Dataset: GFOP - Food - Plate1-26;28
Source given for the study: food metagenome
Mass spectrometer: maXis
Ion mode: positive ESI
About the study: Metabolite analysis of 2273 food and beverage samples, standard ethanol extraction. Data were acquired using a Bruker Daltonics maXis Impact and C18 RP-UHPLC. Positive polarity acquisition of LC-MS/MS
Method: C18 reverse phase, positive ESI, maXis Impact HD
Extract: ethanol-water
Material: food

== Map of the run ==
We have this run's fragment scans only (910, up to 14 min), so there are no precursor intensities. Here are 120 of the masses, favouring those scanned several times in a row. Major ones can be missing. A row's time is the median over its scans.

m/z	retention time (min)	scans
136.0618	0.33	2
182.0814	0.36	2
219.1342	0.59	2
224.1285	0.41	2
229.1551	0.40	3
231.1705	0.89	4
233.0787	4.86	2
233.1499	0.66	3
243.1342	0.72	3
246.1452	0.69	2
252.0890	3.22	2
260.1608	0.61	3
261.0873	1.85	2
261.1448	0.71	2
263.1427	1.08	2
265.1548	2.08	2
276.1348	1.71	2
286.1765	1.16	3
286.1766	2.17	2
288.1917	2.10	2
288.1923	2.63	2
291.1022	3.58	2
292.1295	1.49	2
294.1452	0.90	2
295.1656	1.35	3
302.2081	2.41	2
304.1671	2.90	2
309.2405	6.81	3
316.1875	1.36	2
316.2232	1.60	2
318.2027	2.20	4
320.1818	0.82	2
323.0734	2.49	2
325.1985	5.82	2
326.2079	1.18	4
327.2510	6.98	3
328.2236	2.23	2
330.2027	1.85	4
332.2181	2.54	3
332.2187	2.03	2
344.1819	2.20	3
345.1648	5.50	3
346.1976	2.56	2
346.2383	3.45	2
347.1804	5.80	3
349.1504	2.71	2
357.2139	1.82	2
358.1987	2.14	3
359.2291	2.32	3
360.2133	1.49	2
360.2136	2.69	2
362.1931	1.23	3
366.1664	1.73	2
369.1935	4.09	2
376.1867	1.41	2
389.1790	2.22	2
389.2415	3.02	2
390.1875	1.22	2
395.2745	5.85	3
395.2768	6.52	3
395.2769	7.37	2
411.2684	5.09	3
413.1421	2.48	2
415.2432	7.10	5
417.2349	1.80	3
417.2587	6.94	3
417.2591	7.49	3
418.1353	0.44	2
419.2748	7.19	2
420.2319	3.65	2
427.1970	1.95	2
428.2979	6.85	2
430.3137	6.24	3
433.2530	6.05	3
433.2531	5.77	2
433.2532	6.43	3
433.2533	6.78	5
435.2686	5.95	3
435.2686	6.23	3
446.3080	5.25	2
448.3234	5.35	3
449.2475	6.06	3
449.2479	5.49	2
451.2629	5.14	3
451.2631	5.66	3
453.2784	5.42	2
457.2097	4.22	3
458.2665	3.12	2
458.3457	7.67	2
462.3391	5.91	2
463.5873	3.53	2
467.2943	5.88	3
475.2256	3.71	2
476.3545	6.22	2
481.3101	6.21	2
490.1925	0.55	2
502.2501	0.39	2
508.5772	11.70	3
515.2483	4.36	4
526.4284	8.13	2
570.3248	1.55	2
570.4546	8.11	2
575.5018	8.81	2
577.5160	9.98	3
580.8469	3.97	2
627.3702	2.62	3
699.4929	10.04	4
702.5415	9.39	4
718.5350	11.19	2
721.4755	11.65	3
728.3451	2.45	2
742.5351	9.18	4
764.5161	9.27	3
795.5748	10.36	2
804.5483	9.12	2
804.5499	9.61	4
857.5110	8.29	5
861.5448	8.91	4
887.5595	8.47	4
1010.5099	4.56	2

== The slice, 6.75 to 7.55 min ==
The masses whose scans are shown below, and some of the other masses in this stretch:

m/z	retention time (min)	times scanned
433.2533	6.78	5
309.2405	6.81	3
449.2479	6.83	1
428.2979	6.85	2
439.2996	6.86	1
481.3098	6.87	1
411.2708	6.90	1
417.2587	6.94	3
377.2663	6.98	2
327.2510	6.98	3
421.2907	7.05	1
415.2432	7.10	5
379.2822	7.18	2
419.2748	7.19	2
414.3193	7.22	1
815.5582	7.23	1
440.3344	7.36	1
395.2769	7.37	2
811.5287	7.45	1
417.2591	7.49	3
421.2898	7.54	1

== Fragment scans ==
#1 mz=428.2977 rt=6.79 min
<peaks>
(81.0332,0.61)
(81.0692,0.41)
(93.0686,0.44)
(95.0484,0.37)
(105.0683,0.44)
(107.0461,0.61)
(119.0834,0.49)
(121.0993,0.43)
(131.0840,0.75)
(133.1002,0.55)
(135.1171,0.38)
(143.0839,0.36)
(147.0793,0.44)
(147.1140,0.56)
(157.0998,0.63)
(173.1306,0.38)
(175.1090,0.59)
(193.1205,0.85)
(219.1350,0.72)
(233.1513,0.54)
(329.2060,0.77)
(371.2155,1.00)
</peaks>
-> Ion C23H42NO6+, likely [M+NH4]+ of C23H38O6; structure open. A better scan would help confirm this.
Annotated peaks: 81.0332: C5H5O+; 81.0692: C6H9+; 93.0686: C7H9+; 95.0484: C6H7O+; 105.0683: C8H9+; 119.0834: C9H11+; 121.0993: C9H13+; 131.0840: C10H11+; 133.1002: C10H13+; 135.1171: C10H15+; 143.0839: C11H11+; 147.0793: C10H11O+; 157.0998: C12H13+; 173.1306: C13H17+; 193.1205: C12H17O2+; 219.1350: C14H19O2+; 233.1513: C15H21O2+

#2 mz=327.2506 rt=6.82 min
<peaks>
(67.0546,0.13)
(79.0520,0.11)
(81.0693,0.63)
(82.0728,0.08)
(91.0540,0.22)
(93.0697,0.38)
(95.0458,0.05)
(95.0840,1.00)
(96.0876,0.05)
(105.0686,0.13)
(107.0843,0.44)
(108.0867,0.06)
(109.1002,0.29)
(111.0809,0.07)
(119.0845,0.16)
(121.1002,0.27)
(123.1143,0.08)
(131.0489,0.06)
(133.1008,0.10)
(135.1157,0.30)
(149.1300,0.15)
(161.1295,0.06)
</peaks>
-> Tentative composition C19H35O4+. This ion alone may not settle the call.
Annotated peaks: 67.0546: C5H7+; 81.0693: C6H9+; 91.0540: C7H7+; 93.0697: C7H9+; 95.0840: C7H11+; 105.0686: C8H9+; 107.0843: C8H11+; 109.1002: C8H13+; 111.0809: C7H11O+; 119.0845: C9H11+; 121.1002: C9H13+; 131.0489: C9H7O+; 133.1008: C10H13+; 135.1157: C10H15+ (loss of C9H20O4)

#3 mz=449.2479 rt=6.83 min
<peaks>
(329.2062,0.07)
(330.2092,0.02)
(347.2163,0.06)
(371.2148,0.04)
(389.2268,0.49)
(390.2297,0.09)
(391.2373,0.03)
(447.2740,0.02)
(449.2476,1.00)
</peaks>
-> Tentative composition C23H38NaO7+. This ion alone may not settle the call.
Annotated peaks: 329.2062: C19H30NaO3+ (loss of C4H8O4); 347.2163: C19H32NaO4+ (loss of C4H6O3); 371.2148: C21H32NaO4+ (loss of C2H6O3); 389.2268: C21H34NaO5+ (loss of C2H4O2); 449.2476: C23H38NaO7+ (precursor)

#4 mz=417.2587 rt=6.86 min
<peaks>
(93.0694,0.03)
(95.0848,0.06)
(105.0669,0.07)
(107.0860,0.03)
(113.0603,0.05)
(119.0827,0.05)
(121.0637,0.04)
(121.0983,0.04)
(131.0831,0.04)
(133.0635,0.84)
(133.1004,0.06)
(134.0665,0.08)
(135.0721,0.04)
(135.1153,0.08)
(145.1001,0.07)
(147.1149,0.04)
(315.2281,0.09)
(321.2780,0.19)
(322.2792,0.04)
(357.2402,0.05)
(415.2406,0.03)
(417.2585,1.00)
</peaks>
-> Ion C23H38NaO5+, likely [M+Na]+ of C23H38O5; structure open. A better scan would help confirm this.
Annotated peaks: 107.0860: C8H11+; 113.0603: C6H9O2+; 133.1004: C10H13+; 357.2402: C21H34NaO3+ (loss of C2H4O2); 417.2585: C23H38NaO5+ (precursor)

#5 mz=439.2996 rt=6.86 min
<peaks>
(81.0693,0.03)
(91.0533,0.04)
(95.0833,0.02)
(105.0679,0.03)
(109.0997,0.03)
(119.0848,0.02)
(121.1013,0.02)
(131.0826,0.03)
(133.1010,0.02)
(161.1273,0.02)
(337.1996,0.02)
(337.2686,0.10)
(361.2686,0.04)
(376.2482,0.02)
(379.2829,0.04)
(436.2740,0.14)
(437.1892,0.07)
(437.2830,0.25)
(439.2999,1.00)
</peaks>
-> Tentative formulas, best first: C20H43N2O8+, score 0.11. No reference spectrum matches.

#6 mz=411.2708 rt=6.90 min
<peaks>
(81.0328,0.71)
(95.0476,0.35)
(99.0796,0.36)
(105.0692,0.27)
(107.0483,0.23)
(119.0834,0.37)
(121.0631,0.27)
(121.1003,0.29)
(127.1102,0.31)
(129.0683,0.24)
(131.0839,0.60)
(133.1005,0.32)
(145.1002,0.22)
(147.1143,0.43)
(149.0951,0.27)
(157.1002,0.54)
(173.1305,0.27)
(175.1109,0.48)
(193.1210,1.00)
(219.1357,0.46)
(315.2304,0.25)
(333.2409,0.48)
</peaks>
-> Elutes with scan 1, and the two masses fit one molecule, C23H38O6, as [M+NH4]+ there and [M+H]+ here. The ion is then C23H39O6+.
Annotated peaks: 81.0328: C5H5O+; 95.0476: C6H7O+; 99.0796: C6H11O+; 105.0692: C8H9+; 107.0483: C7H7O+; 119.0834: C9H11+; 121.0631: C8H9O+; 121.1003: C9H13+; 127.1102: C8H15O+; 129.0683: C10H9+; 131.0839: C10H11+; 133.1005: C10H13+; 145.1002: C11H13+; 149.0951: C10H13O+; 157.1002: C12H13+; 173.1305: C13H17+; 175.1109: C12H15O+; 193.1210: C12H17O2+; 219.1357: C14H19O2+ (loss of C9H20O4); 315.2304: C21H31O2+; 333.2409: C21H33O3+ (loss of C2H6O3)

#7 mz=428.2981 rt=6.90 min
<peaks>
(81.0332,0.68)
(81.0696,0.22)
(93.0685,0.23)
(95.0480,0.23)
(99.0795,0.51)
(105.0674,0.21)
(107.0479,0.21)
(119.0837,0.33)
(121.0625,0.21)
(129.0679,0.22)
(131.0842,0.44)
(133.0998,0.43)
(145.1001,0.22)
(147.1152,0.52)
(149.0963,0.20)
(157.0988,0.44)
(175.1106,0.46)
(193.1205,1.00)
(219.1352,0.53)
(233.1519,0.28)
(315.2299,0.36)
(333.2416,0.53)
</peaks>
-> Ion C23H42NO6+, likely [M+NH4]+ of C23H38O6; structure open.
Annotated peaks: 81.0332: C5H5O+; 81.0696: C6H9+; 93.0685: C7H9+; 95.0480: C6H7O+; 99.0795: C6H11O+; 107.0479: C7H7O+; 119.0837: C9H11+; 129.0679: C10H9+; 131.0842: C10H11+; 133.0998: C10H13+; 145.1001: C11H13+; 147.1152: C11H15+; 149.0963: C10H13O+; 175.1106: C12H15O+; 193.1205: C12H17O2+; 219.1352: C14H19O2+; 233.1519: C15H21O2+; 315.2299: C21H31O2+; 333.2416: C21H33O3+

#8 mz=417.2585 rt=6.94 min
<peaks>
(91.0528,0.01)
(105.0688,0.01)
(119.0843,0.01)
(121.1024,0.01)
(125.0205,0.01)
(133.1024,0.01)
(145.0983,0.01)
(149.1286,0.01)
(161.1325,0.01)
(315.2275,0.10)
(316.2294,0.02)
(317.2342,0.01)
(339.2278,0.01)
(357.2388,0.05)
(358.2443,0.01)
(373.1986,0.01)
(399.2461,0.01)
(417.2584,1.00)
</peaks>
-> Ion C23H38NaO5+, likely [M+Na]+ of C23H38O5; structure open. A better scan would help confirm this.
Annotated peaks: 121.1024: C9H13+; 125.0205: C4H6NaO3+; 133.1024: C10H13+; 161.1325: C12H17+; 315.2275: C19H32NaO2+ (loss of C4H6O3); 357.2388: C21H34NaO3+ (loss of C2H4O2); 373.1986: C20H30NaO5+ (loss of C3H8); 399.2461: C23H36NaO4+ (loss of H2O); 417.2584: C23H38NaO5+ (precursor)

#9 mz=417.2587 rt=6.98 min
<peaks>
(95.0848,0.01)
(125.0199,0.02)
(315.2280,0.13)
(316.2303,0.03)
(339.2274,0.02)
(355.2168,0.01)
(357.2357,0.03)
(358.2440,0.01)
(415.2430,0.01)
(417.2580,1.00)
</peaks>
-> Tentative composition C23H38NaO5+. A better scan would help confirm this.
Chance of each structure for C23H38O5 [M+Na]+: CC(=O)OC1CC2C3CCC4CC(O)C(O)CC4(C)C3CCC2(C)C1C(C)O 6%; COC(=O)CC(C)CCC1(C)C(C)CCC2(C)C(CO)=CC(OC(C)=O)CC21 (in silico) 5%; something else 89%
Annotated peaks: 125.0199: C4H6NaO3+; 357.2357: C21H34NaO3+ (loss of C2H4O2); 417.2580: C23H38NaO5+ (precursor)

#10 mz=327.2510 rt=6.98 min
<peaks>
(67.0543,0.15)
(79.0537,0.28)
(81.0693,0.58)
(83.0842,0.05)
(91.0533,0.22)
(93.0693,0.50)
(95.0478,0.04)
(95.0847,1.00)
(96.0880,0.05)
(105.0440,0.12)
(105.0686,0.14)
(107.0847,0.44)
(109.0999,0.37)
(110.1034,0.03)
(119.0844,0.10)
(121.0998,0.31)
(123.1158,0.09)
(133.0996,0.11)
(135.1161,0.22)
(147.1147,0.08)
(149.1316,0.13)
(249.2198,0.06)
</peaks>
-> Tentative composition C19H35O4+. This ion alone may not settle the call.
Annotated peaks: 67.0543: C5H7+; 79.0537: C6H7+; 81.0693: C6H9+; 83.0842: C6H11+; 91.0533: C7H7+; 93.0693: C7H9+; 95.0478: C6H7O+; 95.0847: C7H11+; 105.0686: C8H9+; 107.0847: C8H11+; 109.0999: C8H13+; 119.0844: C9H11+; 121.0998: C9H13+; 123.1158: C9H15+; 133.0996: C10H13+; 135.1161: C10H15+ (loss of C9H20O4); 147.1147: C11H15+; 149.1316: C11H17+ (loss of C8H18O4); 249.2198: C17H29O+ (loss of C2H6O3)

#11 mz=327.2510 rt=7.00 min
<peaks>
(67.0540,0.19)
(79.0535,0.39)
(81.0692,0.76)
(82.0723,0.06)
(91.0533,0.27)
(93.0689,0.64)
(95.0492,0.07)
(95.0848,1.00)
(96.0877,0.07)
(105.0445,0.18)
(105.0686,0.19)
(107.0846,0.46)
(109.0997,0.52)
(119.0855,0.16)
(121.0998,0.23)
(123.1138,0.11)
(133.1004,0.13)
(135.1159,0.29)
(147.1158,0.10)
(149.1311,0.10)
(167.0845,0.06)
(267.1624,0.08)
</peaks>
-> Ion C19H35O4+, likely [M+H]+ of C19H34O4; structure open. Likely class: Fatty Acyls. A better scan would help confirm this.
Chance of each structure for C19H34O4 [M+H]+: Avocadyne Acetate, C#CCCCCCCCCCCCC(O)CC(O)COC(C)=O 27%; 1,2-dihydroxyheptadec-16-yn-4-yl acetate, C#CCCCCCCCCCCCC(CC(O)CO)OC(C)=O 4%; something else 69%
Annotated peaks: 67.0540: C5H7+; 79.0535: C6H7+; 81.0692: C6H9+; 91.0533: C7H7+; 93.0689: C7H9+; 95.0492: C6H7O+; 95.0848: C7H11+; 105.0686: C8H9+; 107.0846: C8H11+; 109.0997: C8H13+; 119.0855: C9H11+; 121.0998: C9H13+; 133.1004: C10H13+; 135.1159: C10H15+ (loss of C9H20O4); 147.1158: C11H15+; 149.1311: C11H17+ (loss of C8H18O4)

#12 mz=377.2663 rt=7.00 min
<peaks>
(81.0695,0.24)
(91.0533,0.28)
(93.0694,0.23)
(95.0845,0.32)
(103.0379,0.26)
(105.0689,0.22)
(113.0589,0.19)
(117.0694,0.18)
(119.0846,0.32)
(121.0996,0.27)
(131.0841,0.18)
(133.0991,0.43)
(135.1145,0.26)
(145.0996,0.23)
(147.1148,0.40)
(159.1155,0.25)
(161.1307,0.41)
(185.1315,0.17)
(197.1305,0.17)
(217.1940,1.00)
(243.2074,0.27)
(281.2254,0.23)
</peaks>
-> Tentative composition C21H38NaO4+.
Annotated peaks: 81.0695: C6H9+; 93.0694: C7H9+; 103.0379: C4H7O3+; 117.0694: C9H9+

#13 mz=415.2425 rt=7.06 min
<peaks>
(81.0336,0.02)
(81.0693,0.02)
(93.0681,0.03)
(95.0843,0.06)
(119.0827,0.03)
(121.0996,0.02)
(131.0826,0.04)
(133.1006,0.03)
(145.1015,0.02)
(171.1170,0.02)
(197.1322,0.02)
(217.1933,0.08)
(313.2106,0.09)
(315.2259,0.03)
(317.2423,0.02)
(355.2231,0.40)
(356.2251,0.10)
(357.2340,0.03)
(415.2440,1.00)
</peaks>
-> Ion C23H36NaO5+, likely [M+Na]+ of C23H36O5; structure open.
Annotated peaks: 81.0336: C5H5O+; 81.0693: C6H9+; 133.1006: C10H13+; 145.1015: C11H13+; 171.1170: C13H15+; 197.1322: C15H17+; 313.2106: C19H30NaO2+ (loss of C4H6O3); 315.2259: C19H32NaO2+ (loss of C4H4O3); 317.2423: C19H34NaO2+ (loss of C4H2O3); 355.2231: C21H32NaO3+ (loss of C2H4O2); 415.2440: C23H36NaO5+ (precursor)

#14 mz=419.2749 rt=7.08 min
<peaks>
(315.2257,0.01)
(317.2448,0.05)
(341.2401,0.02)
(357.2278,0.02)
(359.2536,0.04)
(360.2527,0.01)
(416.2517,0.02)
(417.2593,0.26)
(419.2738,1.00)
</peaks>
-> Tentative composition C23H40NaO5+.

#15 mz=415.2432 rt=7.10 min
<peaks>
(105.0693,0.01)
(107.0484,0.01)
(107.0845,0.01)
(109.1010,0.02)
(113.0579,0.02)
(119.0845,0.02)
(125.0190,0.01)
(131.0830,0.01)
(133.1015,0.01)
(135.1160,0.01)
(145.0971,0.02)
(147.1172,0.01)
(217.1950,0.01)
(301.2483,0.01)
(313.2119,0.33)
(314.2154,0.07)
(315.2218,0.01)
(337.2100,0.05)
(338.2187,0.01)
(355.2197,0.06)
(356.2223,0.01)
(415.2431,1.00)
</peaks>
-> Ion C23H36NaO5+, likely [M+Na]+ of C23H36O5; structure open.
Annotated peaks: 109.1010: C8H13+; 133.1015: C10H13+; 313.2119: C19H30NaO2+ (loss of C4H6O3); 337.2100: C21H30NaO2+ (loss of C2H6O3); 355.2197: C21H32NaO3+ (loss of C2H4O2); 415.2431: C23H36NaO5+ (precursor)

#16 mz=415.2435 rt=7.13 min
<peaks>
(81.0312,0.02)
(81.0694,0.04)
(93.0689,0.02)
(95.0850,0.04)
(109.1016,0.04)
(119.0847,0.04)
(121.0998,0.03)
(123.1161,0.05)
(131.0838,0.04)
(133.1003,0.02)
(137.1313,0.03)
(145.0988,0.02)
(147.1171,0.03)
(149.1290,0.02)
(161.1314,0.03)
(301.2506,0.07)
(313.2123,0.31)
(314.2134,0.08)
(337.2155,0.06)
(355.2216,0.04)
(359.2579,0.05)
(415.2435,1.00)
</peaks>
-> Ion C23H36NaO5+, likely [M+Na]+ of C23H36O5; structure open.
Annotated peaks: 81.0312: C3H6NaO+; 81.0694: C6H9+; 95.0850: C7H11+; 109.1016: C8H13+; 147.1171: C11H15+; 355.2216: C21H32NaO3+ (loss of C2H4O2); 415.2435: C23H36NaO5+ (precursor)

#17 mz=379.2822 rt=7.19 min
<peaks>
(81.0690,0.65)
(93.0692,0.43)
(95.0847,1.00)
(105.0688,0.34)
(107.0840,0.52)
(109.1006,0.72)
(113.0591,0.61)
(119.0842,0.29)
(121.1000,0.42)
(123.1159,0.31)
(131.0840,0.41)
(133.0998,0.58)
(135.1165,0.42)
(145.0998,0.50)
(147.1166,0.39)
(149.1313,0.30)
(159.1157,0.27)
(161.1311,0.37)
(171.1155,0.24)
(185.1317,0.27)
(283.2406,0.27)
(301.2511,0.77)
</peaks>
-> Ion C23H39O4+, likely [M+H]+ of C23H38O4; structure open. A better scan would help confirm this.
Chance of each structure for C23H38O4 [M+H]+: Persenone A, CCCCCC=CCC=CCCCCCC=CC(=O)CC(O)COC(C)=O 15%; something else 85%
Annotated peaks: 81.0690: C6H9+; 93.0692: C7H9+; 95.0847: C7H11+; 105.0688: C8H9+; 107.0840: C8H11+; 109.1006: C8H13+; 113.0591: C6H9O2+; 119.0842: C9H11+; 121.1000: C9H13+; 123.1159: C9H15+; 131.0840: C10H11+; 133.0998: C10H13+; 135.1165: C10H15+; 145.0998: C11H13+; 147.1166: C11H15+; 149.1313: C11H17+; 159.1157: C12H15+; 161.1311: C12H17+; 171.1155: C13H15+; 185.1317: C14H17+; 283.2406: C21H31+; 301.2511: C21H33O+ (loss of C2H6O3)

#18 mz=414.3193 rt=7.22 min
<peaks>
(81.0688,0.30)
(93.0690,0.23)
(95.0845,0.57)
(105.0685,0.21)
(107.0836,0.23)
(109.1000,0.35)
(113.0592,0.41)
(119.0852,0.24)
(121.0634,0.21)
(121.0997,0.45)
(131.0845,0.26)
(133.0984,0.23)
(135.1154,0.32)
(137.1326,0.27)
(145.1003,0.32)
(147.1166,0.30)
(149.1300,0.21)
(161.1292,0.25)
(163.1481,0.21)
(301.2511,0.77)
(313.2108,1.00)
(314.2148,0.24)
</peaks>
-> Ion C23H44NO5+, likely [M+NH4]+ of C23H40O5; structure open.
Annotated peaks: 81.0688: C6H9+; 93.0690: C7H9+; 95.0845: C7H11+; 105.0685: C8H9+; 107.0836: C8H11+; 109.1000: C8H13+; 113.0592: C6H9O2+; 119.0852: C9H11+; 121.0634: C8H9O+; 121.0997: C9H13+; 131.0845: C10H11+; 135.1154: C10H15+; 137.1326: C10H17+; 145.1003: C11H13+; 147.1166: C11H15+; 163.1481: C12H19+; 301.2511: C21H33O+

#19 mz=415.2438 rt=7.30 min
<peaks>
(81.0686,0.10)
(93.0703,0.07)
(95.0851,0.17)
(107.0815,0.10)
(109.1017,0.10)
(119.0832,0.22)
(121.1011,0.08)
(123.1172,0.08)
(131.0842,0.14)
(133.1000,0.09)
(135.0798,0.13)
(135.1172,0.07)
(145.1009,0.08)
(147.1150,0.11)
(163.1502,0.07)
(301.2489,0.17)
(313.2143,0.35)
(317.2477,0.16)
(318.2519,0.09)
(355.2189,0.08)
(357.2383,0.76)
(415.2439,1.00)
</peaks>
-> Tentative composition C23H36NaO5+. A better scan would help confirm this.
Annotated peaks: 93.0703: C7H9+; 95.0851: C7H11+; 109.1017: C8H13+; 121.1011: C9H13+; 123.1172: C9H15+; 135.0798: C9H11O+; 135.1172: C10H15+; 145.1009: C11H13+; 415.2439: C23H36NaO5+ (precursor)

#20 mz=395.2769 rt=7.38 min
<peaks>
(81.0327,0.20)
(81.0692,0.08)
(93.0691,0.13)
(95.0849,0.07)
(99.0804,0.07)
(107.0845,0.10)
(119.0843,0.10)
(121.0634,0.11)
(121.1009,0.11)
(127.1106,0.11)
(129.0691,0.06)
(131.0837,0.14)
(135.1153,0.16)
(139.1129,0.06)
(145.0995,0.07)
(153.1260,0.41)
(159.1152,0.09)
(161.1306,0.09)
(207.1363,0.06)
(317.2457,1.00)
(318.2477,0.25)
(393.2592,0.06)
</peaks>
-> Ion C23H39O5+, likely [M+H]+ of C23H38O5; structure open.
Annotated peaks: 81.0327: C5H5O+; 81.0692: C6H9+; 93.0691: C7H9+; 95.0849: C7H11+; 99.0804: C6H11O+; 107.0845: C8H11+; 119.0843: C9H11+; 121.0634: C8H9O+; 121.1009: C9H13+; 127.1106: C8H15O+; 129.0691: C10H9+; 131.0837: C10H11+; 135.1153: C10H15+; 139.1129: C9H15O+; 145.0995: C11H13+; 153.1260: C10H17O+; 159.1152: C12H15+; 161.1306: C12H17+; 207.1363: C13H19O2+ (loss of C10H20O3); 317.2457: C21H33O2+ (loss of C2H6O3)

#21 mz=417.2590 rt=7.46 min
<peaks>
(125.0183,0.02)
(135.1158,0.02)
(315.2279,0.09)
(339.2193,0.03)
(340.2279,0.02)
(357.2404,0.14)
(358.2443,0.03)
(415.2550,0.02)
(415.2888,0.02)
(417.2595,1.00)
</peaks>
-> Tentative composition C23H38NaO5+. A better scan would help confirm this.
Chance of each structure for C23H38O5 [M+Na]+: COC(=O)CC(C)CCC1C(COC(C)=O)=CCC2C(C)(CO)CCCC12C 4%; COC(=O)CC(C)CCC1C(COC(C)=O)=CCC2C(C)(C)C(O)CCC12C 3%; COC(=O)CC(C)CCC1(C)C(C)C(O)CC2(C)C(C)=CC(OC(C)=O)CC21 (in silico) 3%; something else 90%
Annotated peaks: 339.2193: C19H31O5+ (loss of C4H7Na); 357.2404: C21H34NaO3+ (loss of C2H4O2)

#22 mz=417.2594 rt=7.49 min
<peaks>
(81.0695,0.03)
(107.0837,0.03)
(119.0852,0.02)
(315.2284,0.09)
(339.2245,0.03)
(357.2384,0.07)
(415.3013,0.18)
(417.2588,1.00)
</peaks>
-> Ion C23H38NaO5+, likely [M+Na]+ of C23H38O5; structure open. A better scan would help confirm this.
Annotated peaks: 81.0695: C6H9+; 119.0852: C9H11+; 357.2384: C21H34NaO3+ (loss of C2H4O2); 417.2588: C23H38NaO5+ (precursor)

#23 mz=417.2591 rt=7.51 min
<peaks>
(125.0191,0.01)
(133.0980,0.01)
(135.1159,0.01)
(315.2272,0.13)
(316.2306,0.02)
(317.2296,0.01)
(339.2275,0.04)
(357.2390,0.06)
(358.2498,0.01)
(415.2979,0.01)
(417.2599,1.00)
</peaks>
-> Ion C23H38NaO5+, likely [M+Na]+ of C23H38O5; structure open. A better scan would help confirm this.
Annotated peaks: 125.0191: C4H6NaO3+; 315.2272: C19H32NaO2+ (loss of C4H6O3); 357.2390: C21H34NaO3+ (loss of C2H4O2); 417.2599: C23H38NaO5+ (precursor)

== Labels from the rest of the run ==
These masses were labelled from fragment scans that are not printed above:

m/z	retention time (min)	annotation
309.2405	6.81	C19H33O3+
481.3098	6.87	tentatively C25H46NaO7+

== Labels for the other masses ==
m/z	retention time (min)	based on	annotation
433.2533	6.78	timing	probably [M+Na]+ of the molecule that gives 428.2979 (C23H38O6)
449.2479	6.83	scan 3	tentatively C23H38NaO7+
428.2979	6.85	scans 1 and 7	probably C23H38O6 [M+NH4]+
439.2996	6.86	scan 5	unassigned
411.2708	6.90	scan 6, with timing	probably [M+H]+ of the molecule that gives 428.2979 (C23H38O6)
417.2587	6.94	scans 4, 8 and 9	probably C23H38O5 [M+Na]+
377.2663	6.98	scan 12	tentatively C21H38NaO4+
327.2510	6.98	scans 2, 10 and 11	probably C19H34O4 [M+H]+
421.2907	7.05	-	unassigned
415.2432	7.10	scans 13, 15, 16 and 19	probably C23H36O5 [M+Na]+
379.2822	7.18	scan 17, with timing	probably [M+H-H2O]+ of the molecule that gives 414.3193 (C23H40O5)
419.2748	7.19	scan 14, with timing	probably [M+Na]+ of the molecule that gives 414.3193 (C23H40O5)
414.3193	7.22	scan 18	probably C23H40O5 [M+NH4]+
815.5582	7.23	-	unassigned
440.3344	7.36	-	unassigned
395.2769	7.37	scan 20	probably C23H38O5 [M+H]+
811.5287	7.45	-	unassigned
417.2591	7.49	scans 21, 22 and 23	probably C23H38O5 [M+Na]+
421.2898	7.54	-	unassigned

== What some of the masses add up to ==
- At 6.85 min, 3 masses probably come from one molecule, C23H38O6: 428.2979 [M+NH4]+, 411.2708 [M+H]+ and 433.2533 [M+Na]+.
- At 7.22 min, 3 masses probably come from one molecule, C23H40O5: 414.3193 [M+NH4]+, 419.2748 [M+Na]+ and 379.2822 [M+H-H2O]+.